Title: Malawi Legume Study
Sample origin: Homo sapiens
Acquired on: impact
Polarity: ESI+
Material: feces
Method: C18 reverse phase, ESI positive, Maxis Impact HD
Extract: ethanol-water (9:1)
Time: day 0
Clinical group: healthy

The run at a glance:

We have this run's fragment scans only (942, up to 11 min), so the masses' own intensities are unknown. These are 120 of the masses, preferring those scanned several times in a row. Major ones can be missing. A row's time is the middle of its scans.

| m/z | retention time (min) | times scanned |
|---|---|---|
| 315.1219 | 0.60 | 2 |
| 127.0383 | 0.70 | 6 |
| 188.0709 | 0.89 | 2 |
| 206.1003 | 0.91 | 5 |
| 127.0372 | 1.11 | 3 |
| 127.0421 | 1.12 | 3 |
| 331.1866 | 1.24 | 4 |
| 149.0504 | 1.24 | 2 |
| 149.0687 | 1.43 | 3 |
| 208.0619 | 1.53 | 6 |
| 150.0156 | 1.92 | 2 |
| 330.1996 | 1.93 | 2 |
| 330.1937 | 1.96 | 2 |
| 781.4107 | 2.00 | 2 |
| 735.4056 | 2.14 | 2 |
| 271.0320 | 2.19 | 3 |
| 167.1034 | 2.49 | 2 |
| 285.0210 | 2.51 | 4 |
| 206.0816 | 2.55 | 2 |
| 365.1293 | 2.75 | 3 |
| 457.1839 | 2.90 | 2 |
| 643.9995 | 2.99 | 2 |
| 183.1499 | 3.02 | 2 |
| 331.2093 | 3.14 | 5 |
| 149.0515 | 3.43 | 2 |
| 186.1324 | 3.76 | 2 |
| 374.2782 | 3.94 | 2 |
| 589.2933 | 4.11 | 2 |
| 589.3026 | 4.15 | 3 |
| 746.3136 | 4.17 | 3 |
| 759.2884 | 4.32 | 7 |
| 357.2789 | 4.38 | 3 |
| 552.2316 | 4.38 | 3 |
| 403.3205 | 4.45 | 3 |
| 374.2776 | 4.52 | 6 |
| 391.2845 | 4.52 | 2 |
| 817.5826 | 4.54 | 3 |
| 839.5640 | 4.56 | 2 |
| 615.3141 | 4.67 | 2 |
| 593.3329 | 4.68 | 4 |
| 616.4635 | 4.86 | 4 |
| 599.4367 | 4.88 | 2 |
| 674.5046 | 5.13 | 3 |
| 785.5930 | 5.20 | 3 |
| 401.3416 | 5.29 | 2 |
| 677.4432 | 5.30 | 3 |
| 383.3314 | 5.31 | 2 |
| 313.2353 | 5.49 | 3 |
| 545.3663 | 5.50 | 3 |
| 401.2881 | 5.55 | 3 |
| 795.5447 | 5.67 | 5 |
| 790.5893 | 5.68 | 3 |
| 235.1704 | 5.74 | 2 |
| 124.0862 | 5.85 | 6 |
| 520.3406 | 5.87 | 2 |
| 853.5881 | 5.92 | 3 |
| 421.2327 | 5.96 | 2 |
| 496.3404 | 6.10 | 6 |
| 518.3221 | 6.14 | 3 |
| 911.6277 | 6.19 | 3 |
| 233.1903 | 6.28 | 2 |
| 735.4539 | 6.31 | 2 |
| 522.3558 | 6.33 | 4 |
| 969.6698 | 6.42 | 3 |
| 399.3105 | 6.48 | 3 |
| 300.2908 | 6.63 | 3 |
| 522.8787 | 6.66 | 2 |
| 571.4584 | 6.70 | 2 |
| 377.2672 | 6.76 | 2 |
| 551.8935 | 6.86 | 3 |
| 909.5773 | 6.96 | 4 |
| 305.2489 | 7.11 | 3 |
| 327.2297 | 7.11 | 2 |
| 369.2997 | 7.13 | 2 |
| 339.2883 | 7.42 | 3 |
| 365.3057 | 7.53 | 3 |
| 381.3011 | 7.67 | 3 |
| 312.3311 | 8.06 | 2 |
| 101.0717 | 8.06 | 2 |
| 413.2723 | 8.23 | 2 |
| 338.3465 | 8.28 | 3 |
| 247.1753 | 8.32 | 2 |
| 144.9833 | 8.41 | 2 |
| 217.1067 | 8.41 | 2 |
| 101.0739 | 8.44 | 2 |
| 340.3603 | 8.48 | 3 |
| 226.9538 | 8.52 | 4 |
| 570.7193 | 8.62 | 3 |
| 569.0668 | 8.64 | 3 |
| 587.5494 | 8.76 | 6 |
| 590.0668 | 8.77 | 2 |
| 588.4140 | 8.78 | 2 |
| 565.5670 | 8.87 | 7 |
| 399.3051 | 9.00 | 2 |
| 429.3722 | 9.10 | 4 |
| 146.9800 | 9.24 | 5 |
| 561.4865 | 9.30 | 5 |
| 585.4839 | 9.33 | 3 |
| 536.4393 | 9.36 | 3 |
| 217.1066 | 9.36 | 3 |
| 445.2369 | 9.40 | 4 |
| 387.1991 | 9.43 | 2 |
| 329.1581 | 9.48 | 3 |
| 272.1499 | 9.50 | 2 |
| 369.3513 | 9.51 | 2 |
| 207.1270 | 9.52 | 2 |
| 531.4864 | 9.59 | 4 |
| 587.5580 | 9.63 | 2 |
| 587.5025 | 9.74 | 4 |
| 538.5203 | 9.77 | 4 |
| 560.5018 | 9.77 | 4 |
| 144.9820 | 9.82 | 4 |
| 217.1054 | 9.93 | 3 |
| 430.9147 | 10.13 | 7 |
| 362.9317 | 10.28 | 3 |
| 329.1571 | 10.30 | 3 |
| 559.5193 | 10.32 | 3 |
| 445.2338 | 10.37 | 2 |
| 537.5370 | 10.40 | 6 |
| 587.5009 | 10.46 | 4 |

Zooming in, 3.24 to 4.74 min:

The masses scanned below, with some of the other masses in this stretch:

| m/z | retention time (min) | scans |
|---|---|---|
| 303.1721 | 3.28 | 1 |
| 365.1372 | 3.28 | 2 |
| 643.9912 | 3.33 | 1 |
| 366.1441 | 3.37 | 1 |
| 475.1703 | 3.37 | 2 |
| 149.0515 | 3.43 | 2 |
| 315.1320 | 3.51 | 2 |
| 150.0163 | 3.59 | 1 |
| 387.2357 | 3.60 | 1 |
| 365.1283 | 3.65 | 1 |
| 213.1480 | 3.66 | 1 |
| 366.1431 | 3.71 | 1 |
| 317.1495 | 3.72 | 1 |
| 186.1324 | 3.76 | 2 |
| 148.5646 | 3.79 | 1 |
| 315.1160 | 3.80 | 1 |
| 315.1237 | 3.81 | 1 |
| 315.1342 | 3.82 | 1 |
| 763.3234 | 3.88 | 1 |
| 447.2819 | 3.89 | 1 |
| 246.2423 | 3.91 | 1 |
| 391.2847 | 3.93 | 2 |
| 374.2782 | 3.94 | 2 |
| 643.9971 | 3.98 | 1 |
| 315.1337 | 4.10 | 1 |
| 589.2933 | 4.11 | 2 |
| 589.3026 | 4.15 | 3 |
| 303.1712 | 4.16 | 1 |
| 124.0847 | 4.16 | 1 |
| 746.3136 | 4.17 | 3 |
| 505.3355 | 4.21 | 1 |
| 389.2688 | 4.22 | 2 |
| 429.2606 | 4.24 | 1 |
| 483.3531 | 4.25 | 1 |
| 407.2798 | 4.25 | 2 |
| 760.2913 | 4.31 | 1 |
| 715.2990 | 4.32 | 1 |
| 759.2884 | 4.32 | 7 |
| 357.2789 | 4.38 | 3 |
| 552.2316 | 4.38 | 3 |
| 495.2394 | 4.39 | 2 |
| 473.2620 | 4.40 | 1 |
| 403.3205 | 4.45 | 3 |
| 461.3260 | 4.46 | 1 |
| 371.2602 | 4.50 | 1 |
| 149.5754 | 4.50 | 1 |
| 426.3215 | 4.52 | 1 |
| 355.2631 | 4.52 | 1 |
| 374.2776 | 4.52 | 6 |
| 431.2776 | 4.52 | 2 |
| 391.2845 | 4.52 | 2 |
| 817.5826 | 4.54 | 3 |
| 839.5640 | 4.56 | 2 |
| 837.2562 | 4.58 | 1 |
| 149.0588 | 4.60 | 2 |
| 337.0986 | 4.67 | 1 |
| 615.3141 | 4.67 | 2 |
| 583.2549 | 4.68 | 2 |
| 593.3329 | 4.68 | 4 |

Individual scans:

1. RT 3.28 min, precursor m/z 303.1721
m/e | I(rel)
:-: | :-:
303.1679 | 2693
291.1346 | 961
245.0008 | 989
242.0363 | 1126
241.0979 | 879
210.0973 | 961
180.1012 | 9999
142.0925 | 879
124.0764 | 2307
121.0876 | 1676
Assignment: Likely formula C17H22N2O3 ([M+H]+, ion C17H23N2O3+). This scan alone may not settle the call.
Fragment ions: 303.1679: C17H23N2O3+ (precursor); 241.0979: C14H13N2O2+; 180.1012: C10H14NO2+ loss of C7H9NO; 124.0764: C7H10NO+ loss of C10H13NO2

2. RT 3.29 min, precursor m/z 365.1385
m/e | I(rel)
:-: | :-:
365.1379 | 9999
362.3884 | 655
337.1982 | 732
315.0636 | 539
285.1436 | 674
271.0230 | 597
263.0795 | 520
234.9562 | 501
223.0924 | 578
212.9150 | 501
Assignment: Tentative composition C20H22NaO5+. Another ion of the same compound would help confirm this.

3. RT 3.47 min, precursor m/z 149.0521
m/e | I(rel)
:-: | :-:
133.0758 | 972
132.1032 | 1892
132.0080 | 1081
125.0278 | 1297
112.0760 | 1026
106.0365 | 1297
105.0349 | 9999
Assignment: No confident formula. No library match.

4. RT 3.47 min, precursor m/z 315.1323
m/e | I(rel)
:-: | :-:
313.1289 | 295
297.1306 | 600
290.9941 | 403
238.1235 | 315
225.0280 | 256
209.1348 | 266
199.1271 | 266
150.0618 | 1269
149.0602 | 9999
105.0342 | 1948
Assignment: Likely formula C17H18N2O4 ([M+H]+, ion C17H19N2O4+). This scan alone may not settle the call.
Fragment ions: 149.0602: C9H9O2+ loss of C8H10N2O2; 105.0342: C7H5O+

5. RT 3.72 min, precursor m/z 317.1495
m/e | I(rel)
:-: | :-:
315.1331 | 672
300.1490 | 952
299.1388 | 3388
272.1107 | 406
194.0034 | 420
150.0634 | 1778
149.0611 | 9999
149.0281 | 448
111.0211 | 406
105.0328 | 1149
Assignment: Likely formula C17H20N2O4 ([M+H]+, ion C17H21N2O4+).
Fragment ions: 299.1388: C17H19N2O3+ loss of H2O; 149.0611: C9H9O2+ loss of C8H12N2O2; 105.0328: C7H5O+

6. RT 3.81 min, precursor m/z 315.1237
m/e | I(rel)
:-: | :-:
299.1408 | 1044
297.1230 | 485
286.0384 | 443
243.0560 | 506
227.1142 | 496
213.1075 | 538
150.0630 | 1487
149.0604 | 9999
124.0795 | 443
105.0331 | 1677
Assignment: Likely formula C18H18O5 ([M+H]+, ion C18H19O5+).
Fragment ions: 149.0604: C9H9O2+ loss of C9H10O3; 105.0331: C7H5O+
Structure candidates for C18H18O5 [M+H]+, most likely first: Diethylene glycol dibenzoate, O=C(OCCOCCOC(=O)c1ccccc1)c1ccccc1: 0.44; something else: 0.56

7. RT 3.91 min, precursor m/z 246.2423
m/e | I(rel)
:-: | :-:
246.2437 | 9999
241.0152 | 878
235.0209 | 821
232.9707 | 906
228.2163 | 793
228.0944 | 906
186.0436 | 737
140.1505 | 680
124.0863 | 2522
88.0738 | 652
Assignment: Tentative composition C14H32NO2+.

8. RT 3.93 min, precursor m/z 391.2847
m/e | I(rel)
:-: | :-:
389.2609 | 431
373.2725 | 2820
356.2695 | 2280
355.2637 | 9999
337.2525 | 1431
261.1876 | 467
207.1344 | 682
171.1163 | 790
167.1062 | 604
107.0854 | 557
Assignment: [M+H-H2O]+ of C24H40O5; probably cholic acid, CC(CCC(=O)O)C1CCC2C3C(O)CC4CC(O)CCC4(C)C3CC(O)C12C or a near isomer.
Fragment ions: 373.2725: C24H37O3+ loss of H2O; 355.2637: C24H35O2+ loss of 2 H2O; 337.2525: C24H33O+ loss of 3 H2O; 171.1163: C13H15+; 167.1062: C10H15O2+; 107.0854: C8H11+
Structure candidates, most likely first: cholic acid, CC(CCC(=O)O)C1CCC2C3C(O)CC4CC(O)CCC4(C)C3CC(O)C12C as [M+H-H2O]+: 0.35; CC(CCC(=O)O)C1CCC2C3CCC4CC(O)CCC4(C)C34OC4CC12C as [M+H]+: 0.04; 3beta-Hydroxy-11-oxo-5beta-cholan-24-oic Acid, CC(CCC(=O)O)C1CCC2C3CCC4CC(O)CCC4(C)C3C(=O)CC12C as [M+H]+: 0.04; CC(CCC(=O)O)C1CCC2C3C(O)CC4CC(O)CCC4(C)C3C(O)CC12C as [M+H-H2O]+: 0.04; 3alpha,12alpha,15alpha-Trihydroxy-5beta-cholan-24-oic Acid, CC(CCC(=O)O)C1CC(O)C2C3CCC4CC(O)CCC4(C)C3CC(O)C12C as [M+H-H2O]+: 0.04; something else: 0.49

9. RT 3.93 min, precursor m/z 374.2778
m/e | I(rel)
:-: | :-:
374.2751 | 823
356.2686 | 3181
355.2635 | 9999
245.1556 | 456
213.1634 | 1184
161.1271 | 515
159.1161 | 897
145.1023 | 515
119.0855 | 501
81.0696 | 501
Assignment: Candidate ion formulas, none certain: C22H36N3O2+, score 0.69. Top candidate: [M+H]+ of C22H35N3O2. Assuming C22H36N3O2+: fragments: 245.1556 C16H21O2+, 213.1634 C16H21+, 159.1161 C12H15+, 145.1023 C11H13+, 119.0855 C9H11+, 81.0696 C6H9+. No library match.

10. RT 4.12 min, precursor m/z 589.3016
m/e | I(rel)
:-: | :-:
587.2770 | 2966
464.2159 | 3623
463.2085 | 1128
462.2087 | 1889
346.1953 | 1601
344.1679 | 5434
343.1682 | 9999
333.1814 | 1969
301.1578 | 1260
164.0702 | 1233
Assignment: Tentatively C=CC1=C(C)C(CC2=NC(=Cc3[nH]c(CC4NC(=O)C(C)=C4CC)c(C)c3CCC(=O)O)C(CCC(=O)O)=C2C)NC1=O (C33H40N4O6, [M+H]+). Class: Tetrapyrroles and derivatives. This scan alone may not settle the call.
Fragment ions: 464.2159: C26H30N3O5+ loss of C7H11NO; 463.2085: C28H31O6+ loss of C5H10N4; 462.2087: C31H28NO3+; 346.1953: C15H28N3O6+; 343.1682: C24H23O2+; 333.1814: C18H25N2O4+; 301.1578: C22H21O+; 164.0702: C9H10NO2+
Structure candidates for C33H40N4O6 [M+H]+, most likely first: C=CC1=C(C)C(CC2=NC(=Cc3[nH]c(CC4NC(=O)C(C)=C4CC)c(C)c3CCC(=O)O)C(CCC(=O)O)=C2C)NC1=O: 0.56; something else: 0.44

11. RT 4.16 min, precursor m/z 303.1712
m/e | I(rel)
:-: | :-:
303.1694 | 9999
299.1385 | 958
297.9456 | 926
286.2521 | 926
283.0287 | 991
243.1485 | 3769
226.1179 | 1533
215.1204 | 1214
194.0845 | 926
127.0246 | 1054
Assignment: Composition C17H23N2O3+; not identified further. This scan alone may not settle the call.

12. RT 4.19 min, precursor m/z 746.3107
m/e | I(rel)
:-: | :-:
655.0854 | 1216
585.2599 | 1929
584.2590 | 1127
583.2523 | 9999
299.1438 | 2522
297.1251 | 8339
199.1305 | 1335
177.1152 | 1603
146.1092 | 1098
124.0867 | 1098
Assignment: Losses from the precursor: C6H10O5 to 584.2590. Candidate ion formulas, none certain: C32H54NNaO15P+, score 0.21. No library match.

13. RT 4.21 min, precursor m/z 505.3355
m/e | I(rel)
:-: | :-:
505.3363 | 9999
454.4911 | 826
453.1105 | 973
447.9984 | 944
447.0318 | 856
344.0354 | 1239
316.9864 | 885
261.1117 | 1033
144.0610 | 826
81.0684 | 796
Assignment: Composition C24H50NaO9+; not identified further. Another ion of the same compound would help confirm this.

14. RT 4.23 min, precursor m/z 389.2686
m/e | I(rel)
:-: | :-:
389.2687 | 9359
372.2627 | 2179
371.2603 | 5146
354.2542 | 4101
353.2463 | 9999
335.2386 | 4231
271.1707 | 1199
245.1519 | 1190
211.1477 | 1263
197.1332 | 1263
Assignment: Composition C24H37O4+; not identified further.
Fragment ions: 389.2687: C24H37O4+ (precursor); 371.2603: C24H35O3+ loss of H2O; 353.2463: C24H33O2+ loss of 2 H2O; 335.2386: C24H31O+ loss of 3 H2O; 271.1707: C18H23O2+ loss of C6H14O2; 245.1519: C16H21O2+ loss of C8H16O2; 211.1477: C16H19+ loss of C8H18O4; 197.1332: C15H17+ loss of C9H20O4

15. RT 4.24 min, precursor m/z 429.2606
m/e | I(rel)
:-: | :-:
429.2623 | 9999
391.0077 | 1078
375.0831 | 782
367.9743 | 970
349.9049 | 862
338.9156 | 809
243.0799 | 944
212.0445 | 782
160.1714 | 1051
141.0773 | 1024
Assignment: Tentative composition C24H38NaO5+. This scan alone may not settle the call.

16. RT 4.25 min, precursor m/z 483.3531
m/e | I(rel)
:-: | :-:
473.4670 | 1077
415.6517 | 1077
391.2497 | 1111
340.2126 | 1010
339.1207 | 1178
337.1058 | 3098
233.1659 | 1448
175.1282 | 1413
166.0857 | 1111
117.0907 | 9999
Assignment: Tentatively PPG (8), CC(O)COC(C)COC(C)COC(C)COC(C)COC(C)COC(C)COC(C)CO (C24H50O9, [M+H]+). Much of the strong signal is not assigned to this ion.

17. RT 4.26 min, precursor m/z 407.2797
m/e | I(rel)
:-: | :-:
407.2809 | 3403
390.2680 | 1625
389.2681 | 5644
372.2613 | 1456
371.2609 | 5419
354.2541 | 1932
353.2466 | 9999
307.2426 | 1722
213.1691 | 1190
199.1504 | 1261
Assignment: Tentatively 3-alpha-7-beta-12-keto, CC(CCC(=O)O)C1CCC2C3C(O)CC4CC(O)CCC4(C)C3CC(=O)C12C (C24H38O5, [M+H]+). Class: Steroids and steroid derivatives.
Fragment ions: 407.2809: C24H39O5+ (precursor); 389.2681: C24H37O4+ loss of H2O; 371.2609: C24H35O3+ loss of 2 H2O; 353.2466: C24H33O2+ loss of 3 H2O; 307.2426: C23H31+
Structure candidates for C24H38O5 [M+H]+, most likely first: 3-alpha-7-beta-12-keto, CC(CCC(=O)O)C1CCC2C3C(O)CC4CC(O)CCC4(C)C3CC(=O)C12C: 0.54; 3alpha,12beta-Dihydroxy-11-oxo-5beta-cholan-24-oic Acid, CC(CCC(=O)O)C1CCC2C3CCC4CC(O)CCC4(C)C3C(=O)C(O)C12C: 0.05; CC(CCC(=O)O)C1CC(=O)C2C3CCC4CC(O)CCC4(C)C3CC(O)C12C: 0.04; something else: 0.37

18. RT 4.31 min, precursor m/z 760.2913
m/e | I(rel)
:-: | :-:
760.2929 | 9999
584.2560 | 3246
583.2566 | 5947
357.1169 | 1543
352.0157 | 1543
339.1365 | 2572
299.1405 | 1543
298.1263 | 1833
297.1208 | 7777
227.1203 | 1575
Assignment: Tentative composition C39H43N4O12+. The selected precursor is its M+1 isotope peak.

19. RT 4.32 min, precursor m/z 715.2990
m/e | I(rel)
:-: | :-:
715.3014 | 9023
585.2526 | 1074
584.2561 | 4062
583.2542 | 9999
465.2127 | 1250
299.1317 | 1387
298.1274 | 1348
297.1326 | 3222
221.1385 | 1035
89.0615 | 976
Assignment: Likely formula C38H42N4O10 ([M+H]+, ion C38H43N4O10+). This scan alone may not settle the call.

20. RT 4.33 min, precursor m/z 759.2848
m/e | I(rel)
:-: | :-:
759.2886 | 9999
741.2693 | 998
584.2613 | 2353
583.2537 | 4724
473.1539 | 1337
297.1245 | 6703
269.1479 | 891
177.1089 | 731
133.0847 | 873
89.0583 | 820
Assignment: Tentative composition C39H43N4O12+. This scan alone may not settle the call.
Fragment ions: 759.2886: C39H43N4O12+ (precursor); 297.1245: C17H17N2O3+; 269.1479: C13H21N2O4+

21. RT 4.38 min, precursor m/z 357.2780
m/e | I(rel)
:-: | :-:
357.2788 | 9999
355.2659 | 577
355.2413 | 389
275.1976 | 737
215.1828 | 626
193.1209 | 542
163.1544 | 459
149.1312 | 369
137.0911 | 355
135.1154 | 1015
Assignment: Composition C24H37O2+; not identified further. This scan alone may not settle the call.

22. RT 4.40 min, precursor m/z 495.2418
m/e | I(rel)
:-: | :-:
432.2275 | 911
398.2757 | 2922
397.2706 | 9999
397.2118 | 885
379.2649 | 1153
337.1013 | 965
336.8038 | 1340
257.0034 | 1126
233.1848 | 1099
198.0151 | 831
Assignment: Likely formula C24H40O7S ([M+Na]+, ion C24H40NaO7S+). This scan alone may not settle the call.
Fragment ions: 397.2706: C24H38NaO3+ loss of H2O4S
Structure candidates for C24H40O7S [M+Na]+, most likely first: CC(CCC(=O)O)C1CCC2C3CCC4CC(OS(=O)(=O)O)CCC4(C)C3CC(O)C12C: 0.18; Chenodeoxycholic acid sulfate, CC(CCC(=O)O)C1CCC2C3C(OS(=O)(=O)O)CC4CC(O)CCC4(C)C3CCC12C: 0.04; deoxycholic acid 12-sulfate, CC(CCC(=O)O)C1CCC2C3CCC4CC(O)CCC4(C)C3CC(OS(=O)(=O)O)C12C: 0.04; something else: 0.74

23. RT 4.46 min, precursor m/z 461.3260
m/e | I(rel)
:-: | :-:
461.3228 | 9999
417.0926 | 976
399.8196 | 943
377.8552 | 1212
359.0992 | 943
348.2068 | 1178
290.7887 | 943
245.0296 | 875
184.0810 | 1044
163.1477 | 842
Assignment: Tentative composition C28H45O5+. This scan alone may not settle the call.

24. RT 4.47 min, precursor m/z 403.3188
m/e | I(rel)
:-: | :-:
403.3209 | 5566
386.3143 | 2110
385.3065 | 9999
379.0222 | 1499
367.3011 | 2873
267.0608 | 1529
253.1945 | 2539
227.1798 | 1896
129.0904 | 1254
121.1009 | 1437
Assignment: Composition C26H43O3+; not identified further. This scan alone may not settle the call.

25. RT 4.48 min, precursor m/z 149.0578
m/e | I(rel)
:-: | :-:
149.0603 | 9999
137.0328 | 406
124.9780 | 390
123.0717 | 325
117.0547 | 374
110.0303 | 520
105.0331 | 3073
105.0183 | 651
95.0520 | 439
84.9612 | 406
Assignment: No confident formula. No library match.

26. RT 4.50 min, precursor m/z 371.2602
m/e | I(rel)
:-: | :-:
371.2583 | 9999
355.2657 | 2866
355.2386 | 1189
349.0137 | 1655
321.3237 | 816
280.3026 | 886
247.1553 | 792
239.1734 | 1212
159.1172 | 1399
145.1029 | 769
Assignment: Tentative composition C24H35O3+. This scan alone may not settle the call.

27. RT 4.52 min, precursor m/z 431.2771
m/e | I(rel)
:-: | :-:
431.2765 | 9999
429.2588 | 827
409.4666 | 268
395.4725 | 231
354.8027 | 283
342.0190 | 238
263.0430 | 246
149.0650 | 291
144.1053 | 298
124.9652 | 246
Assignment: Tentative composition C24H40NaO5+.

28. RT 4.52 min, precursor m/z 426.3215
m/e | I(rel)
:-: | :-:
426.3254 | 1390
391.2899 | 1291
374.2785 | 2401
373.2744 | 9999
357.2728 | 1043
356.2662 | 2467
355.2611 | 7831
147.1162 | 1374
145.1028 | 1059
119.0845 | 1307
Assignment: Likely formula C24H40O5 ([M+NH4]+, ion C24H44NO5+). Class: Steroids and steroid derivatives.
Fragment ions: 426.3254: C24H44NO5+ (precursor); 373.2744: C24H37O3+ loss of 2 H2O + NH3; 355.2611: C24H35O2+; 147.1162: C11H15+; 119.0845: C9H11+
Structure candidates for C24H40O5 [M+NH4]+, most likely first: Muricholic acid, CC(CCC(=O)O)C1CCC2C3C(O)C(O)C4CC(O)CCC4(C)C3CCC12C: 0.26; cholic acid, CC(CCC(=O)O)C1CCC2C3C(O)CC4CC(O)CCC4(C)C3CC(O)C12C: 0.06; 1,3,12-Trihydroxycholan-24-oic acid, CC(CCC(=O)O)C1CCC2C3CCC4CC(O)CC(O)C4(C)C3CC(O)C12C: 0.04; something else: 0.64

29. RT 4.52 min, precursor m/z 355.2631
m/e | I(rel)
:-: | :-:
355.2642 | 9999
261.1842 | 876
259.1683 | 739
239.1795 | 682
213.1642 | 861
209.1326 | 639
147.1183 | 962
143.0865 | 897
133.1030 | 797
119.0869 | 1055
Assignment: Composition C24H35O2+; not identified further. Possibly formed in the source.

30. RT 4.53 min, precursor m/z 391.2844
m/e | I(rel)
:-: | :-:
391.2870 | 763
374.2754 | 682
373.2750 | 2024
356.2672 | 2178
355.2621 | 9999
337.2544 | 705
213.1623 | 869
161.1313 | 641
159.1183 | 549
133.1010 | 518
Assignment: Appears at about the same time as scan 28, and together they fit one molecule, C24H40O5, as [M+NH4]+ there and [M+H-H2O]+ here. That would make the ion C24H39O4+.
Fragment ions: 391.2870: C24H39O4+ (precursor); 373.2750: C24H37O3+ loss of H2O; 355.2621: C24H35O2+ loss of 2 H2O; 337.2544: C24H33O+ loss of 3 H2O; 213.1623: C16H21+ loss of C8H18O4; 161.1313: C12H17+; 133.1010: C10H13+

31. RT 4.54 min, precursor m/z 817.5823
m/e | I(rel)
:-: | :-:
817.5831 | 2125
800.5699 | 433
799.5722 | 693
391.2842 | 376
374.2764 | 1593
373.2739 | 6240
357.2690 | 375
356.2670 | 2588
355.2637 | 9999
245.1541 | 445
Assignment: Elutes with scan 28, and the two masses fit one molecule, C24H40O5, as [M+NH4]+ there and [2M+H]+ here. That would make the ion C48H81O10+.
Fragment ions: 817.5831: C48H81O10+ (precursor); 799.5722: C48H79O9+ loss of H2O; 373.2739: C24H37O3+; 355.2637: C24H35O2+; 245.1541: C16H21O2+

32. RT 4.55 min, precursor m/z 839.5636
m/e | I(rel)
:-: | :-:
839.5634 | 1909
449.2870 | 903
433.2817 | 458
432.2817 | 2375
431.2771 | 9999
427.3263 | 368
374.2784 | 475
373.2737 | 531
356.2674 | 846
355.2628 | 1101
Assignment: Elutes with scan 28, and together they fit one molecule, C24H40O5, as [M+NH4]+ there and [2M+Na]+ here. That would make the ion C48H80NaO10+.

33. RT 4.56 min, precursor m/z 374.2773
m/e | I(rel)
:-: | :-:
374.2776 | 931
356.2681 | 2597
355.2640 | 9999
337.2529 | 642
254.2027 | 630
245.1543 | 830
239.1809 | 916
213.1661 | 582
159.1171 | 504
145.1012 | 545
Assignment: Small ions: 159.1171 C12H15+, 145.1012 C11H13+. No confident formula. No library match.

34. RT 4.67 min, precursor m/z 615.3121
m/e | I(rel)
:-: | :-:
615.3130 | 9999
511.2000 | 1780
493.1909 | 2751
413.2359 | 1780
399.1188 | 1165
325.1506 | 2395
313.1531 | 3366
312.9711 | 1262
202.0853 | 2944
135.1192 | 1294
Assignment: Tentative composition C33H44N4NaO6+. This scan alone may not settle the call.

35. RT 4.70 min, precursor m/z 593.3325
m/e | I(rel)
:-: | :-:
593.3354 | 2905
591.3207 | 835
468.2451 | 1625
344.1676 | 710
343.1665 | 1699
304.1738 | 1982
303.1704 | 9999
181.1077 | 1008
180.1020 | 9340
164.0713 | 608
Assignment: Likely formula C33H44N4O6 ([M+H]+, ion C33H45N4O6+). Class: Tetrapyrroles and derivatives.
Fragment ions: 593.3354: C33H45N4O6+ (precursor); 343.1665: C19H23N2O4+; 303.1704: C17H23N2O3+; 180.1020: C10H14NO2+; 164.0713: C9H10NO2+
Structure candidates for C33H44N4O6 [M+H]+, most likely first: Urobilinogen, CCC1=C(C)C(Cc2[nH]c(Cc3[nH]c(CC4NC(=O)C(C)=C4CC)c(C)c3CCC(=O)O)c(CCC(=O)O)c2C)NC1=O: 0.47; CCC1=C(C)C(Cc2[nH]c(Cc3[nH]c(CC4NC(=O)C(CC)=C4C)c(C)c3CCC(=O)O)c(CCC(=O)O)c2C)NC1=O: 0.14; something else: 0.39

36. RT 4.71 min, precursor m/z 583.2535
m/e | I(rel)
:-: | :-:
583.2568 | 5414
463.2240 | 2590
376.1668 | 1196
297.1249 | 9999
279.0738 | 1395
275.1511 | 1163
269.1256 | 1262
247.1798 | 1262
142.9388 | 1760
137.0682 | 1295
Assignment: Tentative composition C33H35N4O6+.
Fragment ions: 583.2568: C33H35N4O6+ (precursor); 297.1249: C17H17N2O3+; 279.0738: C11H11N4O5+; 269.1256: C11H17N4O4+; 247.1798: C15H23N2O+

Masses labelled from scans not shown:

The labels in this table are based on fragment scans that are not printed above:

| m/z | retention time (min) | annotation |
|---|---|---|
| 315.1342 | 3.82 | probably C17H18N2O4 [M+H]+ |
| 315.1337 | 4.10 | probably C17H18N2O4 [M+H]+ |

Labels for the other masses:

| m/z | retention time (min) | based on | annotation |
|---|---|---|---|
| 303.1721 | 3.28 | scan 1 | probably C17H22N2O3 [M+H]+ |
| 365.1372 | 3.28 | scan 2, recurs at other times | tentatively C20H22NaO5+ (perhaps background, or a peak's tail) |
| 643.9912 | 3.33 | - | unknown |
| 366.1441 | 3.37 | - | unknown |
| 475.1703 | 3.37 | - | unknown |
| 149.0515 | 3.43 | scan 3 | unknown |
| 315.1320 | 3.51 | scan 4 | probably C17H18N2O4 [M+H]+ |
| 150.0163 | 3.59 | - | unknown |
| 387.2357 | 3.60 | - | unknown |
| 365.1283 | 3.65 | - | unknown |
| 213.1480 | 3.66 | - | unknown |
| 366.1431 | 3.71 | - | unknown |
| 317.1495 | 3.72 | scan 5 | probably C17H20N2O4 [M+H]+ |
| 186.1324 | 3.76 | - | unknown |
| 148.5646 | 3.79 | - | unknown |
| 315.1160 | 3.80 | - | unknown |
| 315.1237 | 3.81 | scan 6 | probably C18H18O5 [M+H]+ |
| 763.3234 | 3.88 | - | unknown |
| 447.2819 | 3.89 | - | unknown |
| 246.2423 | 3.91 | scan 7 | tentatively C14H32NO2+ |
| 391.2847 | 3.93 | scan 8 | likely cholic acid or an isomer, C24H40O5 [M+H-H2O]+ |
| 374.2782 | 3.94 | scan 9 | unknown |
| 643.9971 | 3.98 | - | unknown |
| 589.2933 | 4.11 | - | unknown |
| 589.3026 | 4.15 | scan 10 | tentatively C=CC1=C(C)C(CC2=NC(=Cc3[nH]c(CC4NC(=O)C(C)=C4CC)c(C)c3CCC(=O)O)C(CCC(=O)O)=C2C)NC1=O, C33H40N4O6 [M+H]+ |
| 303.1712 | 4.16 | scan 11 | probably C17H23N2O3+ |
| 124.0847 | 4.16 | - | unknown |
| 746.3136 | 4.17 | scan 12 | unknown |
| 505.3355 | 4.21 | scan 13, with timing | probably [M+Na]+ of the molecule that gives 483.3531 (tentatively PPG (8)), usually a lab contaminant |
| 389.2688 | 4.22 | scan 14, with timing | probably [M+H-H2O]+ of the molecule that gives 407.2798 (tentatively 3-alpha-7-beta-12-keto) |
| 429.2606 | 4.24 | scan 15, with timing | probably [M+Na]+ of the molecule that gives 407.2798 (tentatively 3-alpha-7-beta-12-keto) |
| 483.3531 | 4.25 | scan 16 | tentatively PPG (8), C24H50O9 [M+H]+ (the spectrum may be mixed), usually a lab contaminant |
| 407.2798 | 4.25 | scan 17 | tentatively 3-alpha-7-beta-12-keto, C24H38O5 [M+H]+ |
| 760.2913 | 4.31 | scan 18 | perhaps an isotope peak of C39H43N4O12+ |
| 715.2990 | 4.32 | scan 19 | probably C38H42N4O10 [M+H]+ |
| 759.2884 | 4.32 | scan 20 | tentatively C39H43N4O12+ |
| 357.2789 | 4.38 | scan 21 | probably C24H37O2+ |
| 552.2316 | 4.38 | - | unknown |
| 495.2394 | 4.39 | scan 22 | probably C24H40O7S [M+Na]+ |
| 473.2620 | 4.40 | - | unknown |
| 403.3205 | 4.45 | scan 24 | probably C26H43O3+ |
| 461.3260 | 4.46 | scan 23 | tentatively C28H45O5+ |
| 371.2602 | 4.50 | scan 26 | tentatively C24H35O3+ |
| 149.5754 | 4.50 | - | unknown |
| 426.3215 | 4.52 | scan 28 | probably C24H40O5 [M+NH4]+ |
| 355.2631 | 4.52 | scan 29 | probably C24H35O2+ |
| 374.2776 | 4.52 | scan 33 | unknown |
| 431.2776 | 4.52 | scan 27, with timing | probably [M+Na]+ of the molecule that gives 426.3215 (C24H40O5) |
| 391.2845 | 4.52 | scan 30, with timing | probably [M+H-H2O]+ of the molecule that gives 426.3215 (C24H40O5) |
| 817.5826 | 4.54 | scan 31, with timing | probably [2M+H]+ of the molecule that gives 426.3215 (C24H40O5) |
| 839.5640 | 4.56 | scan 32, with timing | probably [2M+Na]+ of the molecule that gives 426.3215 (C24H40O5) |
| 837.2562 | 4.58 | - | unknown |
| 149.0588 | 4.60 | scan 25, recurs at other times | unknown (perhaps background, or a peak's tail) |
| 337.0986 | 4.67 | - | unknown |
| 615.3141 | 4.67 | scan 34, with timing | probably [M+Na]+ of the molecule that gives 593.3329 (C33H44N4O6) |
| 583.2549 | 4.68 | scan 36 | tentatively C33H35N4O6+ |
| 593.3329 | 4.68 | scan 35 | probably C33H44N4O6 [M+H]+ |

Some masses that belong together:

- At 4.25 min, 2 masses probably come from one molecule, tentatively PPG (8) (C24H50O9), usually a lab contaminant: 483.3531 [M+H]+ and 505.3355 [M+Na]+.
- At 4.25 min, 3 masses probably come from one molecule, tentatively 3-alpha-7-beta-12-keto (C24H38O5): 407.2798 [M+H]+, 429.2606 [M+Na]+ and 389.2688 [M+H-H2O]+.
- At 4.52 min, 5 masses probably come from one molecule, C24H40O5: 426.3215 [M+NH4]+, 431.2776 [M+Na]+, 391.2845 [M+H-H2O]+, 817.5826 [2M+H]+ and 839.5640 [2M+Na]+.
- At 4.68 min, 2 masses probably come from one molecule, C33H44N4O6: 593.3329 [M+H]+ and 615.3141 [M+Na]+.